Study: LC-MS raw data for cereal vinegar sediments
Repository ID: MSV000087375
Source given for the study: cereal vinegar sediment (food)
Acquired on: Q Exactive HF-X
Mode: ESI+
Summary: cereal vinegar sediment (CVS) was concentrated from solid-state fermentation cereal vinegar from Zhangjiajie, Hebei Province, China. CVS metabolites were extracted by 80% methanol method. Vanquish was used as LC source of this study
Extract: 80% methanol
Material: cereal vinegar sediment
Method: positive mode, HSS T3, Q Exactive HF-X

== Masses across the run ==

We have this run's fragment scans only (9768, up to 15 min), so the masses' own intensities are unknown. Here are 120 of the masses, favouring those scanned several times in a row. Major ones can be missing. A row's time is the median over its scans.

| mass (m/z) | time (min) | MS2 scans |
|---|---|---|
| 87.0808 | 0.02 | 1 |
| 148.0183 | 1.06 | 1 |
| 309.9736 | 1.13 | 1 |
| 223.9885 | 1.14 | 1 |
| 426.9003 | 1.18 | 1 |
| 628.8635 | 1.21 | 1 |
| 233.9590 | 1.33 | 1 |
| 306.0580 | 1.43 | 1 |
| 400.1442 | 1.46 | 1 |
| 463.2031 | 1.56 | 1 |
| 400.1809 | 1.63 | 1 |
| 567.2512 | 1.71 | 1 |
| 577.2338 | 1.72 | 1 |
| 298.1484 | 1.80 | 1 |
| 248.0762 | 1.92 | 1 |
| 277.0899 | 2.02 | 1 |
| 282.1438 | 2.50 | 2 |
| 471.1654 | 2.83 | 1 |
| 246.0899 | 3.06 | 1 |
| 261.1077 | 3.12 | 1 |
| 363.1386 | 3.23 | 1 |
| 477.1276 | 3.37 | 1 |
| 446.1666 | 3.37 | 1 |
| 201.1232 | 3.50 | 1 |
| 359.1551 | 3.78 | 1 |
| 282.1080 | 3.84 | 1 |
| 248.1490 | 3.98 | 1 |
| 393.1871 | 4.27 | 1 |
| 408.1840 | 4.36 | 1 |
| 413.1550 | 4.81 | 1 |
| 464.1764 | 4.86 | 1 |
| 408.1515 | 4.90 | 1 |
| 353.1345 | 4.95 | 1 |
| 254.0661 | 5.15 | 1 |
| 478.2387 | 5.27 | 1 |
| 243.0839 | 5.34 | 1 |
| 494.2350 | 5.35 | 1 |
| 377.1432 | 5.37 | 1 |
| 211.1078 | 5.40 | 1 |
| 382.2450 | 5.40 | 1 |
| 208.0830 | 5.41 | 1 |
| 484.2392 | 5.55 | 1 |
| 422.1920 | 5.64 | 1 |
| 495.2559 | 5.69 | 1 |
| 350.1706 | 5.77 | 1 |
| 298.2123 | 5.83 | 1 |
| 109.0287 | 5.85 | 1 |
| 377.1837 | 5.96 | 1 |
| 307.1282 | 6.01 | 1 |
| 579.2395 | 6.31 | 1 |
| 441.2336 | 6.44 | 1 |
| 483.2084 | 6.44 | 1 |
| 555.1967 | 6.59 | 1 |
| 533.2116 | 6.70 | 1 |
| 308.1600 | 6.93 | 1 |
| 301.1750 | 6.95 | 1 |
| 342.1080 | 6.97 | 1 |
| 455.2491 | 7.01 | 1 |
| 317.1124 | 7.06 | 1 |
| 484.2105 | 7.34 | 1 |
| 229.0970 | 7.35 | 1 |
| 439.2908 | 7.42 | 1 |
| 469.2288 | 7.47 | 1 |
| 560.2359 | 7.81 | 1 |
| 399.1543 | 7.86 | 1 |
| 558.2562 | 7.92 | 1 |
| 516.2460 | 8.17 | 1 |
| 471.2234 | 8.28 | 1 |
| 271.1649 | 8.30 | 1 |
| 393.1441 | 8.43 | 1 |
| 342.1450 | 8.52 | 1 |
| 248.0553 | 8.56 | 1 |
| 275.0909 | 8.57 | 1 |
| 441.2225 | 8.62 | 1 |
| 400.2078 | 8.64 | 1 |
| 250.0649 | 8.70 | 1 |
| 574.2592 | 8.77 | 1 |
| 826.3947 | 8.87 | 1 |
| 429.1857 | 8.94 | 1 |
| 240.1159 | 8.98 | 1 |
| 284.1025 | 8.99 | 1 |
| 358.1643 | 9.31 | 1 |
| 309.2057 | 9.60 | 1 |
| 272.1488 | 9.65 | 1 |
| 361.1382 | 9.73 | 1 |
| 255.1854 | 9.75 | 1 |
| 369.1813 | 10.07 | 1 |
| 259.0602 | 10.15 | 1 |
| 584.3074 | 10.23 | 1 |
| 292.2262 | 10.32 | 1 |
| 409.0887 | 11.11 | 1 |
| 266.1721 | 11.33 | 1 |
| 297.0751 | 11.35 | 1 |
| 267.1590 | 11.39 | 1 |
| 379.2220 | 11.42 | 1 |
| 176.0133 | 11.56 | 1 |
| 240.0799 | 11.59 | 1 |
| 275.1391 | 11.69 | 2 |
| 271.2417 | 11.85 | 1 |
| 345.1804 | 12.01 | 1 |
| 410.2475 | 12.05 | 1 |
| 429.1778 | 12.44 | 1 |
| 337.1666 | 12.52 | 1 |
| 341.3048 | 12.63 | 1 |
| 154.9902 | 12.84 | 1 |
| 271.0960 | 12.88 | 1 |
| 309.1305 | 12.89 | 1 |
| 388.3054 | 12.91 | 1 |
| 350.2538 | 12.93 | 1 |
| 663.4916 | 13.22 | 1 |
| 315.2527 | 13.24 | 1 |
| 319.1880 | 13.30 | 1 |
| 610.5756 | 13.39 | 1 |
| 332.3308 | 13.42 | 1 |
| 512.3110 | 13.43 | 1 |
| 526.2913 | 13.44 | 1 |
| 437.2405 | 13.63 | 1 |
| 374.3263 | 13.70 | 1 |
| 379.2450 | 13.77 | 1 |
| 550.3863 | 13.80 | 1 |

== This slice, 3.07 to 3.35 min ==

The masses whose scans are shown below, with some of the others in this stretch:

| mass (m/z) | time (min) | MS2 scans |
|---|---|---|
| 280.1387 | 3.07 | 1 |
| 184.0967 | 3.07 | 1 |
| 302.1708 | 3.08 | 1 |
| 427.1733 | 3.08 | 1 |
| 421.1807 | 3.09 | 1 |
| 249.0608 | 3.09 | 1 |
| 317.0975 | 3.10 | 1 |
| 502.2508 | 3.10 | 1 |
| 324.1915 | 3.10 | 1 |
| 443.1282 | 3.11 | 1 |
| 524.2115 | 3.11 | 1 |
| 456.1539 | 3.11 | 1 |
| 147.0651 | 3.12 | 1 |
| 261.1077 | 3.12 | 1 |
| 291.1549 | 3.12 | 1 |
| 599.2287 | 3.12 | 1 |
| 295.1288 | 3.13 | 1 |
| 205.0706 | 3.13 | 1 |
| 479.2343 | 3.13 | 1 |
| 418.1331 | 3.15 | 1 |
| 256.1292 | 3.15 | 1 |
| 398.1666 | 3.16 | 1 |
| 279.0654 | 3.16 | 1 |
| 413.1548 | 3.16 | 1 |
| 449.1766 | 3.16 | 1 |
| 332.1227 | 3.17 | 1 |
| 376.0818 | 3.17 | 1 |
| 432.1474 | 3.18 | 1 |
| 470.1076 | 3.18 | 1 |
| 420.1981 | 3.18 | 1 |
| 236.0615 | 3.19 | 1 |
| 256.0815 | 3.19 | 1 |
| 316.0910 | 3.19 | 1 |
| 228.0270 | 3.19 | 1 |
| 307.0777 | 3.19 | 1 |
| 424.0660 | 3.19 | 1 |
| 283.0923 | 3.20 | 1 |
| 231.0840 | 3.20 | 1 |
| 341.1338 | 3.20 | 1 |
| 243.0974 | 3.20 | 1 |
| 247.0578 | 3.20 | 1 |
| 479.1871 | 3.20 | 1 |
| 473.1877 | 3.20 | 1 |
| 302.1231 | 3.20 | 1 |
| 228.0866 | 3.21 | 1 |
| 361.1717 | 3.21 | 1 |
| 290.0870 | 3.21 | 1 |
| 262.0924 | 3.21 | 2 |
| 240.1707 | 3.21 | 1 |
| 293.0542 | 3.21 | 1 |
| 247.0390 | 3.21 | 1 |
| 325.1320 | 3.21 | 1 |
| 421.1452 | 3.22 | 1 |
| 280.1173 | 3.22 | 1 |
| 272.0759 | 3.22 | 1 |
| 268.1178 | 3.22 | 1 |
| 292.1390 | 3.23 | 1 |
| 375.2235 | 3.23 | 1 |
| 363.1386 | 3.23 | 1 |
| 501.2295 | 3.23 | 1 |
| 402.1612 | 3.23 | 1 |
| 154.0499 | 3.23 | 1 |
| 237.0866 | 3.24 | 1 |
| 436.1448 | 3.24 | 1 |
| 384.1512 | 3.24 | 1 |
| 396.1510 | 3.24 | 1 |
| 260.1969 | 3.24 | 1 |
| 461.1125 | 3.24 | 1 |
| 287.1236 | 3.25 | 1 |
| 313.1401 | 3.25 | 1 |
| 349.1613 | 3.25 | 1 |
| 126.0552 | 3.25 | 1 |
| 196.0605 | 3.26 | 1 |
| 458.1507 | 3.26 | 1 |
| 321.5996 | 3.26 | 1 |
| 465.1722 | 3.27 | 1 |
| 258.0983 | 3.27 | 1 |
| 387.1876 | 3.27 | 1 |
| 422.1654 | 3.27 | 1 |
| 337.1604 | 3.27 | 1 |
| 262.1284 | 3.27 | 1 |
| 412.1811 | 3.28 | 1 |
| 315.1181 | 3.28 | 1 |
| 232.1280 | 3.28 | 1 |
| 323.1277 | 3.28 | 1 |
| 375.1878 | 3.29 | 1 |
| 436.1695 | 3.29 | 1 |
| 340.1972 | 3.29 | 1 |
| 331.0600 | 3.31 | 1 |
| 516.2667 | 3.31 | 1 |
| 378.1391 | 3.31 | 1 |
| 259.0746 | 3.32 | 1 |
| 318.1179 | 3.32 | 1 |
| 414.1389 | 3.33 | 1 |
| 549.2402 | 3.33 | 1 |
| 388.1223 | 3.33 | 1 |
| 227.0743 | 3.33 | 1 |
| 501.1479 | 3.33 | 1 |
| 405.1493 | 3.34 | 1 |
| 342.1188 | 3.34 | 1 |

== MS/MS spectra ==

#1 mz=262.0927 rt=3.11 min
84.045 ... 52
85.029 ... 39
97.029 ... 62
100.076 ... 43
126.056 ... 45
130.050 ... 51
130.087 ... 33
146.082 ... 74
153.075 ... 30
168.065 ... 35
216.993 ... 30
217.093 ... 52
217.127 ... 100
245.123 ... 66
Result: Tentative composition C10H16NO7+. This scan alone may not settle the call.
Annotated peaks: 168.065 C8H10NO3+ (C2H6O4 lost); 146.082 C6H12NO3+; 130.087 C6H12NO2+; 130.050 C5H8NO3+; 126.056 C6H8NO2+; 100.076 C5H10NO+; 97.029 C5H5O2+; 85.029 C4H5O2+; 84.045 C4H6NO+

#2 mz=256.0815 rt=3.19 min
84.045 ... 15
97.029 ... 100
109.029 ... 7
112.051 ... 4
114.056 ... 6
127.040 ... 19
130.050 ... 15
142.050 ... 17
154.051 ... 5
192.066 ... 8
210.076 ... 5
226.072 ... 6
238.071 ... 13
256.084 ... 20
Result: Composition C11H14NO6+; not identified further. Likely class: Carboxylic acids and derivatives.
Annotated peaks: 256.084 C11H14NO6+ precursor; 238.071 C11H12NO5+ (H2O lost); 226.072 C10H12NO5+ (CH2O lost); 210.076 C10H12NO4+ (CH2O2 lost); 192.066 C10H10NO3+ (CH2O2 + H2O lost); 154.051 C7H8NO3+; 142.050 C6H8NO3+; 130.050 C5H8NO3+; 127.040 C6H7O3+; 114.056 C5H8NO2+; 109.029 C6H5O2+; 97.029 C5H5O2+; 84.045 C4H6NO+

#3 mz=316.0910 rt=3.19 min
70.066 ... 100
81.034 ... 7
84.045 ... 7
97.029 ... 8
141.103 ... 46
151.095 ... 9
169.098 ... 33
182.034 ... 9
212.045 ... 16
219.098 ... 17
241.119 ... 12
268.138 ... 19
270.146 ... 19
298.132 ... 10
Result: Fragments with one fitting formula: 169.098 C8H13N2O2+, 141.103 C7H13N2O+, 97.029 C5H5O2+, 84.045 C4H6NO+, 81.034 C5H5O+, 70.066 C4H8N+. Commonly read as 70.066 (proline immonium), though other structures fit.

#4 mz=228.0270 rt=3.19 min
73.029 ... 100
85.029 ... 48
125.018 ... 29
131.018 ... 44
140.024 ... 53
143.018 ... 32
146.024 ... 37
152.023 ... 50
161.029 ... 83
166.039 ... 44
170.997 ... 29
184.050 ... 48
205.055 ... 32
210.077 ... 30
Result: Fragments with one fitting formula: 85.029 C4H5O2+, 73.029 C3H5O2+.

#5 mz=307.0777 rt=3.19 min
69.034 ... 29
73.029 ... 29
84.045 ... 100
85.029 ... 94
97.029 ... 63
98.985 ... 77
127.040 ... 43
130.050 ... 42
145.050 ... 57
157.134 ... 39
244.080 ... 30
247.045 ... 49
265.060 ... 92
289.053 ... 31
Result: Fragments with one fitting formula: 145.050 C6H9O4+, 130.050 C5H8NO3+, 127.040 C6H7O3+, 97.029 C5H5O2+, 85.029 C4H5O2+, 84.045 C4H6NO+. Commonly read as 84.045 (glutamate or glutamine fragment), though other structures fit.

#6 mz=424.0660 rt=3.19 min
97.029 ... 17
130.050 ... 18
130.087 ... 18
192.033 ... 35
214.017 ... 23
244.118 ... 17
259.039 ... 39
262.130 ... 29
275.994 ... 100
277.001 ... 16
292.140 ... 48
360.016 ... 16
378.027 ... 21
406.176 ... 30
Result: Neutral losses: C2H6O to 378.027. Fragments with one fitting formula: 130.087 C6H12NO2+, 130.050 C5H8NO3+, 97.029 C5H5O2+.

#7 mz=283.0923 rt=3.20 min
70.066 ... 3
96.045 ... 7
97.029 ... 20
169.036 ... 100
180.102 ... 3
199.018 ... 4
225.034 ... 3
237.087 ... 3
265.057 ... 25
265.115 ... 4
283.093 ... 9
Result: Tentative composition C12H15N2O6+. This scan alone may not settle the call.

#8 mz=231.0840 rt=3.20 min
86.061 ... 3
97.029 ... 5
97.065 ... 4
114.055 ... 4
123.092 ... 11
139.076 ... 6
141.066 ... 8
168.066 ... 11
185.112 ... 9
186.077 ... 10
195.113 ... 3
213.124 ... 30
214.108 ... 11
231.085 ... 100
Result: Tentative composition C8H16NaO6+. This ion alone may not settle the call.

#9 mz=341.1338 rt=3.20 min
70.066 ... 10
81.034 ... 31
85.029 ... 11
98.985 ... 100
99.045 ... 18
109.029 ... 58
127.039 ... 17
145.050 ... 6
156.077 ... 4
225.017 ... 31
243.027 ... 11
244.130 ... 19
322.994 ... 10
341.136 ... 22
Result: Fragments with one fitting formula: 145.050 C6H9O4+, 127.039 C6H7O3+, 109.029 C6H5O2+, 99.045 C5H7O2+, 85.029 C4H5O2+, 81.034 C5H5O+, 70.066 C4H8N+.

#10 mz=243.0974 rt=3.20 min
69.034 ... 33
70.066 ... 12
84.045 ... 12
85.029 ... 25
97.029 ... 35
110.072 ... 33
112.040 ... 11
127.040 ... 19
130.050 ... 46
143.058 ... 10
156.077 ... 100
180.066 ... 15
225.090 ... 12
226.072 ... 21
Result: Likely formula C10H14N2O5 ([M+H]+, ion C10H15N2O5+). Likely class: Carboxylic acids and derivatives.
Annotated peaks: 226.072 C10H12NO5+ (NH3 lost); 180.066 C9H10NO3+ (CH5NO2 lost); 130.050 C5H8NO3+; 127.040 C6H7O3+; 112.040 C5H6NO2+; 97.029 C5H5O2+; 85.029 C4H5O2+; 84.045 C4H6NO+; 70.066 C4H8N+; 69.034 C4H5O+

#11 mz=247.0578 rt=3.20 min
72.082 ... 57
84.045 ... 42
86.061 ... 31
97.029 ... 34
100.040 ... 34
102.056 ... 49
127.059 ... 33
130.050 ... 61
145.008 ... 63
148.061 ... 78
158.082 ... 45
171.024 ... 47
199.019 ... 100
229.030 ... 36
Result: Fragments with one fitting formula: 148.061 C5H10NO4+, 130.050 C5H8NO3+, 102.056 C4H8NO2+, 100.040 C4H6NO2+, 97.029 C5H5O2+, 86.061 C4H8NO+, 84.045 C4H6NO+. Commonly read as 84.045 (glutamate or glutamine fragment), though other structures fit.

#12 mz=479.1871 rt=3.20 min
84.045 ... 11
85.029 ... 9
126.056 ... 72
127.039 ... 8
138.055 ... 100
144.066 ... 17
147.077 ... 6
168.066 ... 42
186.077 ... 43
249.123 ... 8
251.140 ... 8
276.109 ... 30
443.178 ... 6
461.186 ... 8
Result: [M+H-H2O]+ of C19H32N2O13; probably (NAG)(NAM)-None, CC(=O)NC1C(OC2C(CO)OC(O)C(NC(C)=O)C2OC(C)C(=O)O)OC(CO)C(O)C1O or a near isomer. Likely class: Organooxygen compounds.
Chance of each structure: 23% (NAG)(NAM)-None, CC(=O)NC1C(OC2C(CO)OC(O)C(NC(C)=O)C2OC(C)C(=O)O)OC(CO)C(O)C1O as [M+H-H2O]+; 7% (NAG)(anNAM)-None, CC(=O)NC1C(OC2C3COC(O3)C(NC(C)=O)C2OC(C)C(=O)O)OC(CO)C(O)C1O as [M+H]+; 7% beta-MurNAc-(1->4)-GlcpNAc, CC(=O)NC1C(O)OC(CO)C(OC2OC(CO)C(O)C(OC(C)C(=O)O)C2NC(C)=O)C1O as [M+H-H2O]+; 3% CC(=O)NC1C(OC(=O)C(C)OC2C(O)C(CO)OC(O)C2NC(C)=O)OC(CO)C(O)C1O as [M+H-H2O]+; 60% none of these
Annotated peaks: 276.109 C11H18NO7+; 251.140 C13H19N2O3+; 186.077 C8H12NO4+; 168.066 C8H10NO3+; 147.077 C5H11N2O3+; 144.066 C6H10NO3+; 138.055 C7H8NO2+; 127.039 C6H7O3+; 126.056 C6H8NO2+; 85.029 C4H5O2+; 84.045 C4H6NO+

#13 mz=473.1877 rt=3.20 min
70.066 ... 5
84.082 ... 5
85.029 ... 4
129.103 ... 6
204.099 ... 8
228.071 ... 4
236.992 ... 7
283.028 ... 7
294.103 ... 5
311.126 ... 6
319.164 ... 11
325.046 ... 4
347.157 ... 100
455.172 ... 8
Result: Ranked ion formulas (unconfirmed): C19H29N4O10+ 0.10. Fragments with one fitting formula: 129.103 C6H13N2O+.

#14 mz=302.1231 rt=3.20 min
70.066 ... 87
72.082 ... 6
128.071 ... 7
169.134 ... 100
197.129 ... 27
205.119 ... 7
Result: Composition C13H20NO7+; not identified further. This scan alone may not settle the call. Some main peaks are unassigned, so the spectrum may be mixed.

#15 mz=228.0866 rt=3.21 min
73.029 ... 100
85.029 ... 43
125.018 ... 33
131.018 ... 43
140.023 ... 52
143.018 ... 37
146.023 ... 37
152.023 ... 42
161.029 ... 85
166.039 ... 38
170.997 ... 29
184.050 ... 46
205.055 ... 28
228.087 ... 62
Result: Likely formula C10H13NO5 ([M+H]+, ion C10H14NO5+). Some main peaks are unassigned, so the spectrum may be mixed.

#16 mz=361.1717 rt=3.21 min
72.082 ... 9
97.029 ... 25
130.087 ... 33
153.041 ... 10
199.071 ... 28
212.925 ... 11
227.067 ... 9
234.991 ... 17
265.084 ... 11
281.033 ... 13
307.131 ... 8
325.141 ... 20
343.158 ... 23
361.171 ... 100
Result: Fragments with one fitting formula: 130.087 C6H12NO2+, 97.029 C5H5O2+, 72.082 C4H10N+.

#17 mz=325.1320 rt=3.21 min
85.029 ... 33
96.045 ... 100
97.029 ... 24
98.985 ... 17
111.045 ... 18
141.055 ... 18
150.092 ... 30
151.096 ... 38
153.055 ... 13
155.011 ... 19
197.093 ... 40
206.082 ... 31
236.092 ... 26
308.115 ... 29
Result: Fragments with one fitting formula: 153.055 C8H9O3+, 150.092 C9H12NO+, 141.055 C7H9O3+, 111.045 C6H7O2+, 97.029 C5H5O2+, 96.045 C5H6NO+, 85.029 C4H5O2+.

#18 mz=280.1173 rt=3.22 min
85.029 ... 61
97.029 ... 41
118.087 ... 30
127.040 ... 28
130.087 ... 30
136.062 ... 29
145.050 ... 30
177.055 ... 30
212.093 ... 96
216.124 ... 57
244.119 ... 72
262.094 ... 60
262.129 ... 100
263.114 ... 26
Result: Fragments with one fitting formula: 145.050 C6H9O4+, 136.062 C5H6N5+, 130.087 C6H12NO2+, 127.040 C6H7O3+, 118.087 C5H12NO2+, 97.029 C5H5O2+, 85.029 C4H5O2+. Commonly read as 136.062 (protonated adenine), though other structures fit.

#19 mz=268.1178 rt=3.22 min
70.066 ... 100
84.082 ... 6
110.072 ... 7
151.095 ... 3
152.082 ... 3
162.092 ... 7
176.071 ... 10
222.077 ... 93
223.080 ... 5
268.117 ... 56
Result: Tentative composition C13H18NO5+.
Annotated peaks: 268.117 C13H18NO5+ precursor; 222.077 C11H12NO4+ (C2H6O lost); 176.071 C10H10NO2+ (C3H8O3 lost); 162.092 C10H12NO+; 84.082 C5H10N+; 70.066 C4H8N+

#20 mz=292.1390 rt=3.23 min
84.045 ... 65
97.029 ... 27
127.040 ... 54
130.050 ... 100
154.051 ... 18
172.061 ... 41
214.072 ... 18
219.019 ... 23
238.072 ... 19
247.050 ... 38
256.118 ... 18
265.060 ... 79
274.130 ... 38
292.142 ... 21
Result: Composition C12H22NO7+; not identified further.
Annotated peaks: 292.142 C12H22NO7+ precursor; 274.130 C12H20NO6+ (H2O lost); 256.118 C12H18NO5+ (2 H2O lost); 214.072 C9H12NO5+; 172.061 C7H10NO4+; 154.051 C7H8NO3+; 130.050 C5H8NO3+; 127.040 C6H7O3+; 97.029 C5H5O2+; 84.045 C4H6NO+

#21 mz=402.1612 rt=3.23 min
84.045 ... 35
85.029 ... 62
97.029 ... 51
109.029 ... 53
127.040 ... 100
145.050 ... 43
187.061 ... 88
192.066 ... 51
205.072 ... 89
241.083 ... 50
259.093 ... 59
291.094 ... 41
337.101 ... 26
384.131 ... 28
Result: Composition C14H28NO12+; not identified further.
Annotated peaks: 291.094 C8H19O11+; 205.072 C8H13O6+; 192.066 C10H10NO3+; 187.061 C8H11O5+; 145.050 C6H9O4+; 127.040 C6H7O3+; 109.029 C6H5O2+; 97.029 C5H5O2+; 85.029 C4H5O2+

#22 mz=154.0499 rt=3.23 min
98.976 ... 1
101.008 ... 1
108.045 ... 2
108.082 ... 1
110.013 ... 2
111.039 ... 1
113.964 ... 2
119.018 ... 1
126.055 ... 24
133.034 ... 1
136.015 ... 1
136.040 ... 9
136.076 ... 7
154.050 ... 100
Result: Likely formula C7H7NO3 ([M+H]+, ion C7H8NO3+). This scan alone may not settle the call.
Chance of each structure for C7H7NO3 [M+H]+: 19% 5-Aminosalicylic acid, Nc1ccc(O)c(C(=O)O)c1; 4% 3-Hydroxyanthranilic acid, Nc1c(O)cccc1C(=O)O; 77% none of these
Annotated peaks: 154.050 C7H8NO3+ precursor; 136.040 C7H6NO2+ (H2O lost); 126.055 C6H8NO2+ (CO lost); 108.045 C6H6NO+ (CH2O2 lost)

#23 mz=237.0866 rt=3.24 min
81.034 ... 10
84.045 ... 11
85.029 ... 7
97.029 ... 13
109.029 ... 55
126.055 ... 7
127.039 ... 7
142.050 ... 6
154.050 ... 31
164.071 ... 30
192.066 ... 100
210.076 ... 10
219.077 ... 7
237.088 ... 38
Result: Composition C11H13N2O4+; not identified further.
Annotated peaks: 237.088 C11H13N2O4+ precursor; 219.077 C11H11N2O3+ (H2O lost); 210.076 C10H12NO4+ (HCN lost); 192.066 C10H10NO3+ (CH3NO lost); 164.071 C9H10NO2+ (C2H3NO2 lost); 154.050 C7H8NO3+ (C4H5NO lost); 142.050 C6H8NO3+ (C5H5NO lost); 127.039 C6H7O3+; 126.055 C6H8NO2+; 109.029 C6H5O2+; 97.029 C5H5O2+; 85.029 C4H5O2+; 84.045 C4H6NO+; 81.034 C5H5O+

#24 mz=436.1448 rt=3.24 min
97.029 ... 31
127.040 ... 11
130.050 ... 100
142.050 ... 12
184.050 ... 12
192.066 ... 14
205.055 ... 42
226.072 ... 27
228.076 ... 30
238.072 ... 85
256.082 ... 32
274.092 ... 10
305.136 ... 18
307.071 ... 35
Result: Composition C17H26NO12+; not identified further.
Annotated peaks: 307.071 C14H13NO7+•; 256.082 C11H14NO6+; 238.072 C11H12NO5+; 226.072 C10H12NO5+; 192.066 C10H10NO3+; 142.050 C6H8NO3+; 130.050 C5H8NO3+; 127.040 C6H7O3+; 97.029 C5H5O2+

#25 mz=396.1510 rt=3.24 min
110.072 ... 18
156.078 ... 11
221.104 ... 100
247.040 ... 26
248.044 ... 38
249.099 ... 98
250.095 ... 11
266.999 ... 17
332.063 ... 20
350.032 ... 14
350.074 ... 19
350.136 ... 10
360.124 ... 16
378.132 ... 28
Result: Likely formula C16H21N5O7 ([M+H]+, ion C16H22N5O7+).
Annotated peaks: 249.099 C11H13N4O3+; 248.044 C11H8N2O5+•; 221.104 C10H13N4O2+; 156.078 C6H10N3O2+; 110.072 C5H8N3+

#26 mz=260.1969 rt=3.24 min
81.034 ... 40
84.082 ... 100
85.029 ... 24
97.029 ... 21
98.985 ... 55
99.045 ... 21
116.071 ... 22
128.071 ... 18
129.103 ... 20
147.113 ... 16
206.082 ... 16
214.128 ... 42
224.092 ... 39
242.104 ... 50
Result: Likely formula C12H25N3O3 ([M+H]+, ion C12H26N3O3+). Likely class: Carboxylic acids and derivatives.
Annotated peaks: 147.113 C6H15N2O2+; 129.103 C6H13N2O+; 128.071 C6H10NO2+; 116.071 C5H10NO2+; 99.045 C5H7O2+; 97.029 C5H5O2+; 85.029 C4H5O2+; 84.082 C5H10N+; 81.034 C5H5O+

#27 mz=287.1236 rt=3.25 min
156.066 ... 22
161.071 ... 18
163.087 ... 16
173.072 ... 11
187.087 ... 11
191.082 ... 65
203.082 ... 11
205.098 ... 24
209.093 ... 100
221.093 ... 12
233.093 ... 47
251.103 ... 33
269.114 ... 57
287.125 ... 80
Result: Likely formula C12H18N2O6 ([M+H]+, ion C12H19N2O6+).
Annotated peaks: 287.125 C12H19N2O6+ precursor; 269.114 C12H17N2O5+ (H2O lost); 251.103 C12H15N2O4+ (2 H2O lost); 233.093 C12H13N2O3+ (3 H2O lost); 221.093 C11H13N2O3+; 209.093 C10H13N2O3+ (C2H6O3 lost); 205.098 C11H13N2O2+; 203.082 C11H11N2O2+; 191.082 C10H11N2O2+; 187.087 C11H11N2O+; 173.072 C10H9N2O+; 163.087 C9H11N2O+; 161.071 C9H9N2O+; 156.066 C7H10NO3+

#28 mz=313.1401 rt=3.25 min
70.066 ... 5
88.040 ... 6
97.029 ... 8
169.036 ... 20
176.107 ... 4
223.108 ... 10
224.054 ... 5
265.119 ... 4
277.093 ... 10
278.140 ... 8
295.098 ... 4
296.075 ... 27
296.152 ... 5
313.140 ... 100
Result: Fragments with one fitting formula: 97.029 C5H5O2+, 88.040 C3H6NO2+, 70.066 C4H8N+. Commonly read as 70.066 (proline immonium), though other structures fit.

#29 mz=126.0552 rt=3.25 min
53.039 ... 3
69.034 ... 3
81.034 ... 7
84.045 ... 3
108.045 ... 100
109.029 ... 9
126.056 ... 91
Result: Composition C6H8NO2+; not identified further. May be an in-source fragment.
Annotated peaks: 126.056 C6H8NO2+ precursor; 109.029 C6H5O2+ (NH3 lost); 108.045 C6H6NO+ (H2O lost); 81.034 C5H5O+ (CH3NO lost)

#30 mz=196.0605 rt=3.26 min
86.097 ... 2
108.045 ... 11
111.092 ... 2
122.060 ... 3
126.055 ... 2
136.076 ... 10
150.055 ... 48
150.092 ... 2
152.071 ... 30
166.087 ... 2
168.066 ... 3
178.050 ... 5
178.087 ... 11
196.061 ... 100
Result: Composition C9H10NO4+; not identified further.
Annotated peaks: 196.061 C9H10NO4+ precursor; 178.050 C9H8NO3+ (H2O lost); 168.066 C8H10NO3+ (CO lost); 152.071 C8H10NO2+ (CO2 lost); 150.055 C8H8NO2+ (CH2O2 lost); 122.060 C7H8NO+ (C2H2O3 lost); 108.045 C6H6NO+ (C3H4O3 lost)

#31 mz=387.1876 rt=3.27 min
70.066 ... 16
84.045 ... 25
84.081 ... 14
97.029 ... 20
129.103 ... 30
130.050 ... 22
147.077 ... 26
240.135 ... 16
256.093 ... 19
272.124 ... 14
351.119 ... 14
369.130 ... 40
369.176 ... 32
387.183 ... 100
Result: Fragments with one fitting formula: 147.077 C5H11N2O3+, 130.050 C5H8NO3+, 129.103 C6H13N2O+, 97.029 C5H5O2+, 84.081 C5H10N+, 84.045 C4H6NO+, 70.066 C4H8N+. Commonly read as 84.081 (lysine or pipecolate immonium), 84.045 (glutamate or glutamine fragment), 70.066 (proline immonium), though other structures fit.

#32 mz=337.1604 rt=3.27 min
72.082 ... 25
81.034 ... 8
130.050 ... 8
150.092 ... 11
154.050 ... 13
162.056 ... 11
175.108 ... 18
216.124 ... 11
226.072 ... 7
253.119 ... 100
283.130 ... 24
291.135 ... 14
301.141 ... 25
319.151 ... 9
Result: Likely formula C13H24N2O8 ([M+H]+, ion C13H25N2O8+). Likely class: Carboxylic acids and derivatives.
Annotated peaks: 319.151 C13H23N2O7+ (H2O lost); 301.141 C13H21N2O6+ (2 H2O lost); 283.130 C13H19N2O5+ (3 H2O lost); 253.119 C12H17N2O4+; 226.072 C10H12NO5+; 216.124 C10H18NO4+; 175.108 C7H15N2O3+; 162.056 C9H8NO2+; 154.050 C7H8NO3+; 150.092 C9H12NO+; 130.050 C5H8NO3+; 81.034 C5H5O+; 72.082 C4H10N+

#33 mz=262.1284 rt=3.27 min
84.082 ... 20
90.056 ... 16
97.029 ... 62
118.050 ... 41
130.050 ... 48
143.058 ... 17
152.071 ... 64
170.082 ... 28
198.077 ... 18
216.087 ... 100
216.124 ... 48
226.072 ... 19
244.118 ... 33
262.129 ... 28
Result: Composition C11H20NO6+; not identified further. Likely class: Carboxylic acids and derivatives.
Annotated peaks: 262.129 C11H20NO6+ precursor; 244.118 C11H18NO5+ (H2O lost); 216.124 C10H18NO4+ (CH2O2 lost); 216.087 C9H14NO5+ (C2H6O lost); 198.077 C9H12NO4+; 170.082 C8H12NO3+ (C3H8O3 lost); 152.071 C8H10NO2+; 130.050 C5H8NO3+; 118.050 C4H8NO3+; 97.029 C5H5O2+; 90.056 C3H8NO2+; 84.082 C5H10N+

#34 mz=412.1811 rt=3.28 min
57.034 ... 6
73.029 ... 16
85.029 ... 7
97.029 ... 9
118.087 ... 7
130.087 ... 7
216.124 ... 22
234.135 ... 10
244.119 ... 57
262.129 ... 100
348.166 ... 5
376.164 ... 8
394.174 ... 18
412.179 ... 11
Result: Composition C16H30NO11+; not identified further. Likely class: Carboxylic acids and derivatives.
Annotated peaks: 412.179 C16H30NO11+ precursor; 394.174 C16H28NO10+ (H2O lost); 348.166 C15H26NO8+ (CH2O2 + H2O lost); 262.129 C11H20NO6+; 244.119 C11H18NO5+; 234.135 C10H20NO5+; 216.124 C10H18NO4+; 130.087 C6H12NO2+; 118.087 C5H12NO2+; 97.029 C5H5O2+; 85.029 C4H5O2+; 73.029 C3H5O2+; 57.034 C3H5O+

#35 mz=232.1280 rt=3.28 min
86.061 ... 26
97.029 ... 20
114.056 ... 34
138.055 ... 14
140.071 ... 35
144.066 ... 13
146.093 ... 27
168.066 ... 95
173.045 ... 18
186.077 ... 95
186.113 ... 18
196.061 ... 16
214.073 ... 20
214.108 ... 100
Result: Fragments with one fitting formula: 146.093 C5H12N3O2+, 144.066 C6H10NO3+, 140.071 C7H10NO2+, 114.056 C5H8NO2+, 97.029 C5H5O2+, 86.061 C4H8NO+.

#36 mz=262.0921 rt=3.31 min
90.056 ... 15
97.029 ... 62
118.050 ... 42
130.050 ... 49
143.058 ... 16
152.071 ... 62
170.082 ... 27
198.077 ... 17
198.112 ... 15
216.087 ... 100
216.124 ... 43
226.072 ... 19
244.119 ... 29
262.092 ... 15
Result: Composition C10H16NO7+; not identified further.
Annotated peaks: 262.092 C10H16NO7+ precursor; 226.072 C10H12NO5+ (2 H2O lost); 216.087 C9H14NO5+ (CH2O2 lost); 198.077 C9H12NO4+ (CH2O2 + H2O lost); 170.082 C8H12NO3+ (C2H4O4 lost); 152.071 C8H10NO2+; 130.050 C5H8NO3+; 118.050 C4H8NO3+; 97.029 C5H5O2+; 90.056 C3H8NO2+

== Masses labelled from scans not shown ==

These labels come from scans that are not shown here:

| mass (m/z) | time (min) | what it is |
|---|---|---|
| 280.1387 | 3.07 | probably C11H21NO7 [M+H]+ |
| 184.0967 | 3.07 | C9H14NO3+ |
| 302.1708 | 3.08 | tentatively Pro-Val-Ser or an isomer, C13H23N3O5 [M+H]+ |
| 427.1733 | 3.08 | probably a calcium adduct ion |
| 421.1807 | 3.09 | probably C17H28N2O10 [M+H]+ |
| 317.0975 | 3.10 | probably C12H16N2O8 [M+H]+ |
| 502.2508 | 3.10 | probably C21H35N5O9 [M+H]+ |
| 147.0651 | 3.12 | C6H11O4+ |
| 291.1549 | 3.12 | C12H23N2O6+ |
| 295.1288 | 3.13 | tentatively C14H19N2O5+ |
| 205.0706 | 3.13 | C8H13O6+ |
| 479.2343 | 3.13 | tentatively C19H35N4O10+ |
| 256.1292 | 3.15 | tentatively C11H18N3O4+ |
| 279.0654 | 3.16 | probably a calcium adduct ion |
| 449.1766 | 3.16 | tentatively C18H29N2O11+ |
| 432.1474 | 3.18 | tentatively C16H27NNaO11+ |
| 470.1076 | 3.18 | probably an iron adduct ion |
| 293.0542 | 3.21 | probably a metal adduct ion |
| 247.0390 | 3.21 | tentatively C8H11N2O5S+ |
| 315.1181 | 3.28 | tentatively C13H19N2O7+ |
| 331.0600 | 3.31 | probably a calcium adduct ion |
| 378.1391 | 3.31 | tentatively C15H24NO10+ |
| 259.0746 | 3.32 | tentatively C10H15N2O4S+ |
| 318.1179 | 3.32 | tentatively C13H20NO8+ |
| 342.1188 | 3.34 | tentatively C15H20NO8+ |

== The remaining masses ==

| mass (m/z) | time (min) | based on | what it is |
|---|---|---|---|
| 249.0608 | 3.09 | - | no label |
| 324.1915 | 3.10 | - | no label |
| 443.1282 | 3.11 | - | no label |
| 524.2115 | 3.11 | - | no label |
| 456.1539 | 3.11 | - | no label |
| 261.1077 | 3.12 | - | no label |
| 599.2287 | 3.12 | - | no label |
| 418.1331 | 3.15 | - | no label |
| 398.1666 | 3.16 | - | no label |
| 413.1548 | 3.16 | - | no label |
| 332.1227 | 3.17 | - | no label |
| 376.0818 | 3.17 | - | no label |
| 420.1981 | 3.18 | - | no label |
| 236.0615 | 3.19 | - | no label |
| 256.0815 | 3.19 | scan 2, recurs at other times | C11H14NO6+ (perhaps background, or a peak's tail) |
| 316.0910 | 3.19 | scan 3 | no label |
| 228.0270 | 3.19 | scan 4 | no label |
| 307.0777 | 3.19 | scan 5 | no label |
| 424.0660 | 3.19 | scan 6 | no label |
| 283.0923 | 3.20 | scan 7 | tentatively C12H15N2O6+ |
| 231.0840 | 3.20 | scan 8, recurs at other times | tentatively C8H16NaO6+ (perhaps background, or a peak's tail) |
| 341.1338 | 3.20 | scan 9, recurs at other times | no label (perhaps background, or a peak's tail) |
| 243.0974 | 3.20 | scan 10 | probably C10H14N2O5 [M+H]+ |
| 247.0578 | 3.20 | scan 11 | no label |
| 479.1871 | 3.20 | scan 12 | likely (NAG)(NAM)-None or an isomer, C19H32N2O13 [M+H-H2O]+ |
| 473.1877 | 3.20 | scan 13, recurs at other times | no label (perhaps background, or a peak's tail) |
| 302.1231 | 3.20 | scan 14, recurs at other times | probably C13H20NO7+ (the spectrum may be mixed) (perhaps background, or a peak's tail) |
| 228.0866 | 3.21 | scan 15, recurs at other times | probably C10H13NO5 [M+H]+ (the spectrum may be mixed) (perhaps background, or a peak's tail) |
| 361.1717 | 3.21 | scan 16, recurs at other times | no label (perhaps background, or a peak's tail) |
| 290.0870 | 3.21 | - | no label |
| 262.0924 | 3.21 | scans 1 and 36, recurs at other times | tentatively C10H16NO7+ (perhaps background, or a peak's tail) |
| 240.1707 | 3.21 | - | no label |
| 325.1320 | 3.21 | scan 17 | no label |
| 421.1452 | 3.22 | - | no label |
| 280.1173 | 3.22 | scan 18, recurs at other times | no label (perhaps background, or a peak's tail) |
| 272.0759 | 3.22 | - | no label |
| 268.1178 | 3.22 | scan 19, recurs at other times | tentatively C13H18NO5+ (perhaps background, or a peak's tail) |
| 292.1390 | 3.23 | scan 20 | C12H22NO7+ |
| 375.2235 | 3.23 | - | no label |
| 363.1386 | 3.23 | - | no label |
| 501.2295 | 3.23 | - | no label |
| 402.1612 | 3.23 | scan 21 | C14H28NO12+ |
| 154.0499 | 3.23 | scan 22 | probably C7H7NO3 [M+H]+ |
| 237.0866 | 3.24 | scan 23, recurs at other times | C11H13N2O4+ (perhaps background, or a peak's tail) |
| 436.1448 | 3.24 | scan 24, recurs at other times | C17H26NO12+ (perhaps background, or a peak's tail) |
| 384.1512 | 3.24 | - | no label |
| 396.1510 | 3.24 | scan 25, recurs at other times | probably C16H21N5O7 [M+H]+ (perhaps background, or a peak's tail) |
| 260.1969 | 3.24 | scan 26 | probably C12H25N3O3 [M+H]+ |
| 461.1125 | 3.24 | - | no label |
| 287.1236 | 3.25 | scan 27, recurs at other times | probably C12H18N2O6 [M+H]+ (perhaps background, or a peak's tail) |
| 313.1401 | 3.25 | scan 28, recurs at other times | no label (perhaps background, or a peak's tail) |
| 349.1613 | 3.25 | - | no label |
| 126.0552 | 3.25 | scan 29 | C6H8NO2+ |
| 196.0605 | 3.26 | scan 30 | C9H10NO4+ |
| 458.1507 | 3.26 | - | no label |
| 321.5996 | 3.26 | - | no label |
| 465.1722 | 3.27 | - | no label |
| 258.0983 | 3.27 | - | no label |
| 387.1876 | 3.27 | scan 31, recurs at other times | no label (perhaps background, or a peak's tail) |
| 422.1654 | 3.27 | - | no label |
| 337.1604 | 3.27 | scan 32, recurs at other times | probably C13H24N2O8 [M+H]+ (perhaps background, or a peak's tail) |
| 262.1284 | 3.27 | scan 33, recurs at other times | C11H20NO6+ (perhaps background, or a peak's tail) |
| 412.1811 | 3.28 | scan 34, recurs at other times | C16H30NO11+ (perhaps background, or a peak's tail) |
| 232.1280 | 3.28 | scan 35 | no label |
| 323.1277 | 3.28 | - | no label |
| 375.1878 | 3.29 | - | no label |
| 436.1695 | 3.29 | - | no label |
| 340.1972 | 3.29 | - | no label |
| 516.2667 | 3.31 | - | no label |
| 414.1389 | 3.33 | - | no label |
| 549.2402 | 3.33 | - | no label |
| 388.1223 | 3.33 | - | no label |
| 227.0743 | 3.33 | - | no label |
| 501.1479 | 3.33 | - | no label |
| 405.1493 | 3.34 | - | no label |